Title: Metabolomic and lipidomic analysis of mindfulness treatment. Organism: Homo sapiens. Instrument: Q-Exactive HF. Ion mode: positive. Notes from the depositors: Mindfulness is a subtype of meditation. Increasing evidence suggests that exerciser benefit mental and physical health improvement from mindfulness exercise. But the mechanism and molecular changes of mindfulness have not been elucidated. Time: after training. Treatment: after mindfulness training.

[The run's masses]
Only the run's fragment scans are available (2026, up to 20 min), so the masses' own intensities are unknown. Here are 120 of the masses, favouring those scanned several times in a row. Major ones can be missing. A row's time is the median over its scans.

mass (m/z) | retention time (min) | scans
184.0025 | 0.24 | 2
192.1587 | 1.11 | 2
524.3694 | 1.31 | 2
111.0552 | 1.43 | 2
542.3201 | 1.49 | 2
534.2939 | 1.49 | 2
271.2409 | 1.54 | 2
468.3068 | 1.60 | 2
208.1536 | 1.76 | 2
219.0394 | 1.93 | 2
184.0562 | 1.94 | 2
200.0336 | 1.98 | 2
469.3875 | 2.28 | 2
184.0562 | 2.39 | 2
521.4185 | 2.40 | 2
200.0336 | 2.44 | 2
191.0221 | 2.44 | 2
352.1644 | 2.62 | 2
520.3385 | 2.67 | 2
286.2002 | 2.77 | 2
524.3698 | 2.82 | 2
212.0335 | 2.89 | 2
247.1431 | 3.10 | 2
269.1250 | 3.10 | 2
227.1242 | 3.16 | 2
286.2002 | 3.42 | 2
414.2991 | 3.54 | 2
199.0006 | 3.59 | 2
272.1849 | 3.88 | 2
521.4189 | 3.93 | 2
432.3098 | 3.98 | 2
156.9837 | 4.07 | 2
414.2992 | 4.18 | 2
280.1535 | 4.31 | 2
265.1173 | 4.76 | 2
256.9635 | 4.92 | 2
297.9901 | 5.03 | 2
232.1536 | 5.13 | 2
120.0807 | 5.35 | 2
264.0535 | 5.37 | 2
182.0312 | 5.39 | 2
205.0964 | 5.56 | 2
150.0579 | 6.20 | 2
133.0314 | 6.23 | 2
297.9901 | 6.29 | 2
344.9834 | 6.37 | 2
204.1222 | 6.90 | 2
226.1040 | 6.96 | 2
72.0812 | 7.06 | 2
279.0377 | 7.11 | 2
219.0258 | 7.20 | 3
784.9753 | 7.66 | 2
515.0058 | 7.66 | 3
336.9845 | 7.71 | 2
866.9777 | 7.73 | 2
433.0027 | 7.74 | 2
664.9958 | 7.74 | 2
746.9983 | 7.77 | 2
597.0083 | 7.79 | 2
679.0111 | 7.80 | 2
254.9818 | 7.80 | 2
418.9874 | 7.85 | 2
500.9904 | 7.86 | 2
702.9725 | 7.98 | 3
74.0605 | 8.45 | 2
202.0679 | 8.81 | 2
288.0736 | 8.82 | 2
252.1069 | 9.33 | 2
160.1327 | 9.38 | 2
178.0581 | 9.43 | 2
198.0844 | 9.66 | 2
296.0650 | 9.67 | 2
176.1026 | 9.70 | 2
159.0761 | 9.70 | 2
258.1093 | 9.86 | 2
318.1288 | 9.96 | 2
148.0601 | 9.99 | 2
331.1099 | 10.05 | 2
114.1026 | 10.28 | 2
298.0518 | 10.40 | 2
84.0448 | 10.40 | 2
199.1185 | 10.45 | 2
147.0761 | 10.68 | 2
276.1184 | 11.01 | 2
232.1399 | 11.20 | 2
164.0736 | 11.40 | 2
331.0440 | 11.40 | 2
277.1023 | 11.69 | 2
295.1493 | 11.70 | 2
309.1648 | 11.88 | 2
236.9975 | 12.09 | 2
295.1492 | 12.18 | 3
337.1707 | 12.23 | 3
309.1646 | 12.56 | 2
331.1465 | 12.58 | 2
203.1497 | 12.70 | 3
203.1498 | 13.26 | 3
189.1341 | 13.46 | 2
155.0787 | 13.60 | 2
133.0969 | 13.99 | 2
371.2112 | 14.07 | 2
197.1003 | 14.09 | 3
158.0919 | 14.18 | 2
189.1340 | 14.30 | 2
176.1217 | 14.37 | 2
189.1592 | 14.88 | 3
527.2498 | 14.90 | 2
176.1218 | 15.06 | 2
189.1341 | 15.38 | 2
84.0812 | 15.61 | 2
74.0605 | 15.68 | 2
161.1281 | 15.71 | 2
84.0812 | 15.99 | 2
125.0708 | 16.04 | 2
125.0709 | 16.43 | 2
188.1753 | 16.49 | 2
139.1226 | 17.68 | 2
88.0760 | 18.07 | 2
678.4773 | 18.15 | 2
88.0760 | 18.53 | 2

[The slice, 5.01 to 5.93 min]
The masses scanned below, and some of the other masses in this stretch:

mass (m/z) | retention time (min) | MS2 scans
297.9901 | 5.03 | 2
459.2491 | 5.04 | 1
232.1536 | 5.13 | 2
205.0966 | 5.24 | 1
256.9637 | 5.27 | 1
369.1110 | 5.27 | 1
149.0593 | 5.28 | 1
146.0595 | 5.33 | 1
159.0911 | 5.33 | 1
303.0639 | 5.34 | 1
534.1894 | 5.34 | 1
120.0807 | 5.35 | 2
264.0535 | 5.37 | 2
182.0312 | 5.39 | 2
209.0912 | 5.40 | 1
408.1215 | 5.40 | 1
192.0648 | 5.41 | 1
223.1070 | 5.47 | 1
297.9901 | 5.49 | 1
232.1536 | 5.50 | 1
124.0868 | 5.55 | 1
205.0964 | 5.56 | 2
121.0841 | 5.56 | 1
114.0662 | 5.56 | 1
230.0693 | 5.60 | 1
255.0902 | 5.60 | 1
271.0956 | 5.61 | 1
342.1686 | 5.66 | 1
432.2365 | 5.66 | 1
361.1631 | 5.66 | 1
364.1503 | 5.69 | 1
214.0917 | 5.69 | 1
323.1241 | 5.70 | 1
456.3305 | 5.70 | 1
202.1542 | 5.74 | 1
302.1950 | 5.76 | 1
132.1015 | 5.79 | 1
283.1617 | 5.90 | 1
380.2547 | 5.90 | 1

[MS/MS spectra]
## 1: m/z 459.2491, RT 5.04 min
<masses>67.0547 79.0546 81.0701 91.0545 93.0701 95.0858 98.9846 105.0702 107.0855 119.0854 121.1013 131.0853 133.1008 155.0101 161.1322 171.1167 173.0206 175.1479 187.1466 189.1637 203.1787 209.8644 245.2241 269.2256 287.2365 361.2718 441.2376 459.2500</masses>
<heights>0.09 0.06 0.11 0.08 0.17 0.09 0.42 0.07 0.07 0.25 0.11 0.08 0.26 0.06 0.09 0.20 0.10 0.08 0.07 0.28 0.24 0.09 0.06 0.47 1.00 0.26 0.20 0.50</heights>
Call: A weak lead: LPA 20:4, C23H39O7P, [M+H]+. Estimated probability 0.64.

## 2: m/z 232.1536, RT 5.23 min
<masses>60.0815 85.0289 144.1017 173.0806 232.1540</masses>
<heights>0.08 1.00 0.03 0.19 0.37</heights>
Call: Composition C11H22NO4+; not identified further. Estimated probability 1.00.

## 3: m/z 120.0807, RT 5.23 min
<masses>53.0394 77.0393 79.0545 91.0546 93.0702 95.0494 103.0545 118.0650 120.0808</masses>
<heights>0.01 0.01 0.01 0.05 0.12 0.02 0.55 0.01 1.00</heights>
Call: Composition C8H10N+; not identified further. Estimated probability 1.00.

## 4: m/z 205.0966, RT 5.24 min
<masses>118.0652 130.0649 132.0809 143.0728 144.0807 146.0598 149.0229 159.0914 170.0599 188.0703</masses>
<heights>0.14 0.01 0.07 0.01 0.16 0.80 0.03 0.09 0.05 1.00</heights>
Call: Losses: H3N (ammonia) to 188.0703. Neutral formula C11H12N2O2 ([M+H]+); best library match Tryptophan, SMILES NC(Cc1c[nH]c2ccccc12)C(=O)O. Ambiguous: O=C(O)CNCc1c[nH]c2ccccc12 fits too. Class: Indoles and derivatives.

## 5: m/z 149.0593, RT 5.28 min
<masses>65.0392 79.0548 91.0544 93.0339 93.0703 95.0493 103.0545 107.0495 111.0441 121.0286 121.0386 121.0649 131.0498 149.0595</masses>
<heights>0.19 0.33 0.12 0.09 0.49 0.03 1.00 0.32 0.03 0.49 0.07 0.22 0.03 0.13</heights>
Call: Composition C9H9O2+; not identified further. Estimated probability 1.00.

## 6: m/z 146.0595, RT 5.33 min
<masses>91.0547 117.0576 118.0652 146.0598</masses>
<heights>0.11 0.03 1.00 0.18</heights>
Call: Composition C9H8NO+; not identified further. Estimated probability 1.00.

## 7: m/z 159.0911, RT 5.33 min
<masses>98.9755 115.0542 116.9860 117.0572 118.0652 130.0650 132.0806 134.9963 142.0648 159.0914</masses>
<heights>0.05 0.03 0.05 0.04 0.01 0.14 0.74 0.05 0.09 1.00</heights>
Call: Likely formula C10H10N2 ([M+H]+, ion C10H11N2+). Estimated probability 0.80.
Chance of each structure for C10H10N2 [M+H]+:
- 0.15 1,2,3,4-tetrahydropyrrolo[2,3-b]indole, c1ccc2c3c([nH]c2c1)NCC3
- 0.85 not listed

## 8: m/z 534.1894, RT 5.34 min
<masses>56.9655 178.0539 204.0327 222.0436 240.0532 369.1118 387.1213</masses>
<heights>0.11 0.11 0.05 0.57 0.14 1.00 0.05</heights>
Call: Tentative formulas, best first: C25H32N3O8S+ 0.29. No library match.

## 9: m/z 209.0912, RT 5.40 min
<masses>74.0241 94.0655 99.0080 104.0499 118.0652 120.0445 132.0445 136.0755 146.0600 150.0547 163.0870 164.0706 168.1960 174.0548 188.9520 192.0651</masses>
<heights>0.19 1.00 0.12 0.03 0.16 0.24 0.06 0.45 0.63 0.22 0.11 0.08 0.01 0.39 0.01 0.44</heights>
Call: Assigned ions: 192.0651 C10H10NO3+, 146.0600 C9H8NO+, 136.0755 C8H10NO+, 94.0655 C6H8N+. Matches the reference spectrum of Kynurenine. Formula C10H12N2O3, ion [M+H]+, structure Nc1ccccc1C(=O)CC(N)C(=O)O. Class: Organic oxygen compounds / Organooxygen compounds.

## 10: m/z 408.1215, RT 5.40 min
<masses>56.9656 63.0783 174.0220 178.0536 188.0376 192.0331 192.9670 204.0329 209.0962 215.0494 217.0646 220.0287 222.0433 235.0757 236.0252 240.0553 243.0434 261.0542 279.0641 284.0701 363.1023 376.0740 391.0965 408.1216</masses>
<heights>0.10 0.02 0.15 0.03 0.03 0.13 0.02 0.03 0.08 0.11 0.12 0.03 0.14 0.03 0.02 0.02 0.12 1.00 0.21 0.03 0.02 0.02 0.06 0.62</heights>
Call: Level 4: C18H21N3O6S | [M+H]+.

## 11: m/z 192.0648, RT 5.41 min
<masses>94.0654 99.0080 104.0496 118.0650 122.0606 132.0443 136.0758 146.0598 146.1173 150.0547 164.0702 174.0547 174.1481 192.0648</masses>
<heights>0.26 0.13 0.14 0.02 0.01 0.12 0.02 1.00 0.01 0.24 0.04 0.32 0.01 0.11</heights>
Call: Comes out with scan 9, and together they fit one molecule, C10H12N2O3, as [M+H]+ there and [M+H-NH3]+ here. So this ion is probably C10H10NO3+.

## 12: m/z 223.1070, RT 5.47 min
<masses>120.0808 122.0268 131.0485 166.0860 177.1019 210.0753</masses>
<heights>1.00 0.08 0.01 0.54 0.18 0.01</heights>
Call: Fragments: 177.1019 C10H13N2O+, 166.0860 C9H12NO2+, 120.0808 C8H10N+. Glycyl-phenylalanine, NCC(=O)NC(Cc1ccccc1)C(=O)O or a close isomer (C11H14N2O3, [M+H]+). Estimated probability 0.93. Likely class: Carboxylic acids and derivatives.

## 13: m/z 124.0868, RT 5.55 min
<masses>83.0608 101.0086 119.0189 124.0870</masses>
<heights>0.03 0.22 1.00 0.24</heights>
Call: Best ion formula, uncertain: C6H10N3+. Possibly formed in the source. Some main peaks are unassigned, so the spectrum may be mixed.

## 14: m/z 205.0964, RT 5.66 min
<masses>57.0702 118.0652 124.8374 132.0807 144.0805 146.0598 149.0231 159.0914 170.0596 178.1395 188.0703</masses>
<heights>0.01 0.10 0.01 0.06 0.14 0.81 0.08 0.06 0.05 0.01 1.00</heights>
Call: Losses: H3N (ammonia) to 188.0703. C11H12N2O2, seen as [M+H]+. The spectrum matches Tryptophan, NC(Cc1c[nH]c2ccccc12)C(=O)O (MSI level 2). Alternative with the same formula: O=C(O)CNCc1c[nH]c2ccccc12.

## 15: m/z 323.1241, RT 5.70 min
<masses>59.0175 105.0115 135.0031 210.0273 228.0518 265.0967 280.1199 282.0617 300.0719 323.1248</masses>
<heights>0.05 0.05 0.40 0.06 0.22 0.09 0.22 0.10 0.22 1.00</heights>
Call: Best ion formula, uncertain: C15H24KO5+. This ion alone may not settle the call.

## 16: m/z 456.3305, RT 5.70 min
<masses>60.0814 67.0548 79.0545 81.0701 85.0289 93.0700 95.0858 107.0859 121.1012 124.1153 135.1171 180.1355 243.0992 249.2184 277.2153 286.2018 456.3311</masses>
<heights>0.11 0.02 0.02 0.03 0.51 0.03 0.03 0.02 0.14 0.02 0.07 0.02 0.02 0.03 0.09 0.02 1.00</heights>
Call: CAR 18:2;O2, C25H45NO6, [M+H]+; acylcarnitine by its class-specific fragments.

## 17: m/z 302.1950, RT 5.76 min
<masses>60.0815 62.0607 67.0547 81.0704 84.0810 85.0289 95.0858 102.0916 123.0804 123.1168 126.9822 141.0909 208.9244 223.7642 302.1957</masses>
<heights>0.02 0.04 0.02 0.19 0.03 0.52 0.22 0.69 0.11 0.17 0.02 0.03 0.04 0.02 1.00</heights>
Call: CAR 8:1;O, C15H27NO5, [M+H]+; acylcarnitine by its class-specific fragments.

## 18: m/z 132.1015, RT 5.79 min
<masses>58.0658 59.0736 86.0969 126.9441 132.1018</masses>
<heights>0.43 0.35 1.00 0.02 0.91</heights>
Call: Likely formula C6H13NO2 ([M+H]+, ion C6H14NO2+). Estimated probability 0.90.
Chance of each structure for C6H13NO2 [M+H]+:
- 0.25 Alanine betaine, CC(C(=O)[O-])[N+](C)(C)C
- 0.06 Leucine, CC(C)CC(N)C(=O)O
- 0.06 Isoleucine, CCC(C)C(N)C(=O)O
- 0.63 not listed

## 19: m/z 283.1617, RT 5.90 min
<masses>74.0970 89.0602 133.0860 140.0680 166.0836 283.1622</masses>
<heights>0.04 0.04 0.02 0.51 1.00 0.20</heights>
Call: Best ion formula, uncertain: C12H24N2NaO4+. This ion alone may not settle the call. Estimated probability 0.68.

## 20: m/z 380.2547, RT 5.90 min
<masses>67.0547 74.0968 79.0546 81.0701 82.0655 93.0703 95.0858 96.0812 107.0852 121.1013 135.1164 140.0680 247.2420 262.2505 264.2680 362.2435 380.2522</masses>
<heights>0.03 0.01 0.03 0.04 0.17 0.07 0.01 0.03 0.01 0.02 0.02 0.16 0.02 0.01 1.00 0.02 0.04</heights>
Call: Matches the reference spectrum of SPBP 18:1;O2: C18H38NO5P, ion [M+H]+. Belongs to sphingoid base phosphate.

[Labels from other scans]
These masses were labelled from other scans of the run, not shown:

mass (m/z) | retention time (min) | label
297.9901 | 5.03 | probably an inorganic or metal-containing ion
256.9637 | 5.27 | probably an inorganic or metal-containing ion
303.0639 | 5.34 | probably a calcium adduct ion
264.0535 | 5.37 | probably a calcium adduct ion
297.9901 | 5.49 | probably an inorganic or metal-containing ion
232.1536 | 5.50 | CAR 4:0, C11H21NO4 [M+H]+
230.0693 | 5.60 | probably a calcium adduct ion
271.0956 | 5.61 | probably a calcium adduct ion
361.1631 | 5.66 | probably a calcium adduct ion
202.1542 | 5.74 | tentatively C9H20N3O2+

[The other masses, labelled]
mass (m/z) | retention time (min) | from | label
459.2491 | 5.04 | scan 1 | tentatively LPA 20:4, C23H39O7P [M+H]+
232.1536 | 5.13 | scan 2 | C11H22NO4+
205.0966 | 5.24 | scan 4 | putatively Tryptophan or an isomer, C11H12N2O2 [M+H]+
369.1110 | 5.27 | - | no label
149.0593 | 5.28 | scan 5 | C9H9O2+
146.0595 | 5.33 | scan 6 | C9H8NO+
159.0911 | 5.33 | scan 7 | probably C10H10N2 [M+H]+
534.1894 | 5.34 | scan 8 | no label
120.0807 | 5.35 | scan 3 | C8H10N+
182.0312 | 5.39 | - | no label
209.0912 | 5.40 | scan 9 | putatively Kynurenine, C10H12N2O3 [M+H]+
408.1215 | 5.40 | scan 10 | probably C18H21N3O6S [M+H]+
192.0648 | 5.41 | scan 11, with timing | probably [M+H-NH3]+ of the molecule that gives 209.0912 (putatively Kynurenine)
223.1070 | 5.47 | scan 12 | Glycyl-phenylalanine or an isomer, C11H14N2O3 [M+H]+
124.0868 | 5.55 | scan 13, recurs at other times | tentatively C6H10N3+ (the spectrum may be mixed) (perhaps background, or a peak's tail)
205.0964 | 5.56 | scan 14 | putatively Tryptophan or an isomer, C11H12N2O2 [M+H]+
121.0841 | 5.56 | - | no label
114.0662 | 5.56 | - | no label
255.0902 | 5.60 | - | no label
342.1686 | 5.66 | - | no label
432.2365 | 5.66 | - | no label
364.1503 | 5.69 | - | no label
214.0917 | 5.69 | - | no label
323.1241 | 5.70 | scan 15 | tentatively C15H24KO5+
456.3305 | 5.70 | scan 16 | CAR 18:2;O2, C25H45NO6 [M+H]+
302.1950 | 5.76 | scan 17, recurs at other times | CAR 8:1;O, C15H27NO5 [M+H]+ (perhaps background, or a peak's tail)
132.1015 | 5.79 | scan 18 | probably C6H13NO2 [M+H]+
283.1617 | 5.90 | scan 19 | tentatively C12H24N2NaO4+
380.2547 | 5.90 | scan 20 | putatively SPBP 18:1;O2, C18H38NO5P [M+H]+

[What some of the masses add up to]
- At 5.40 min, 2 masses probably come from one molecule, putatively Kynurenine (C10H12N2O3): 209.0912 [M+H]+ and 192.0648 [M+H-NH3]+.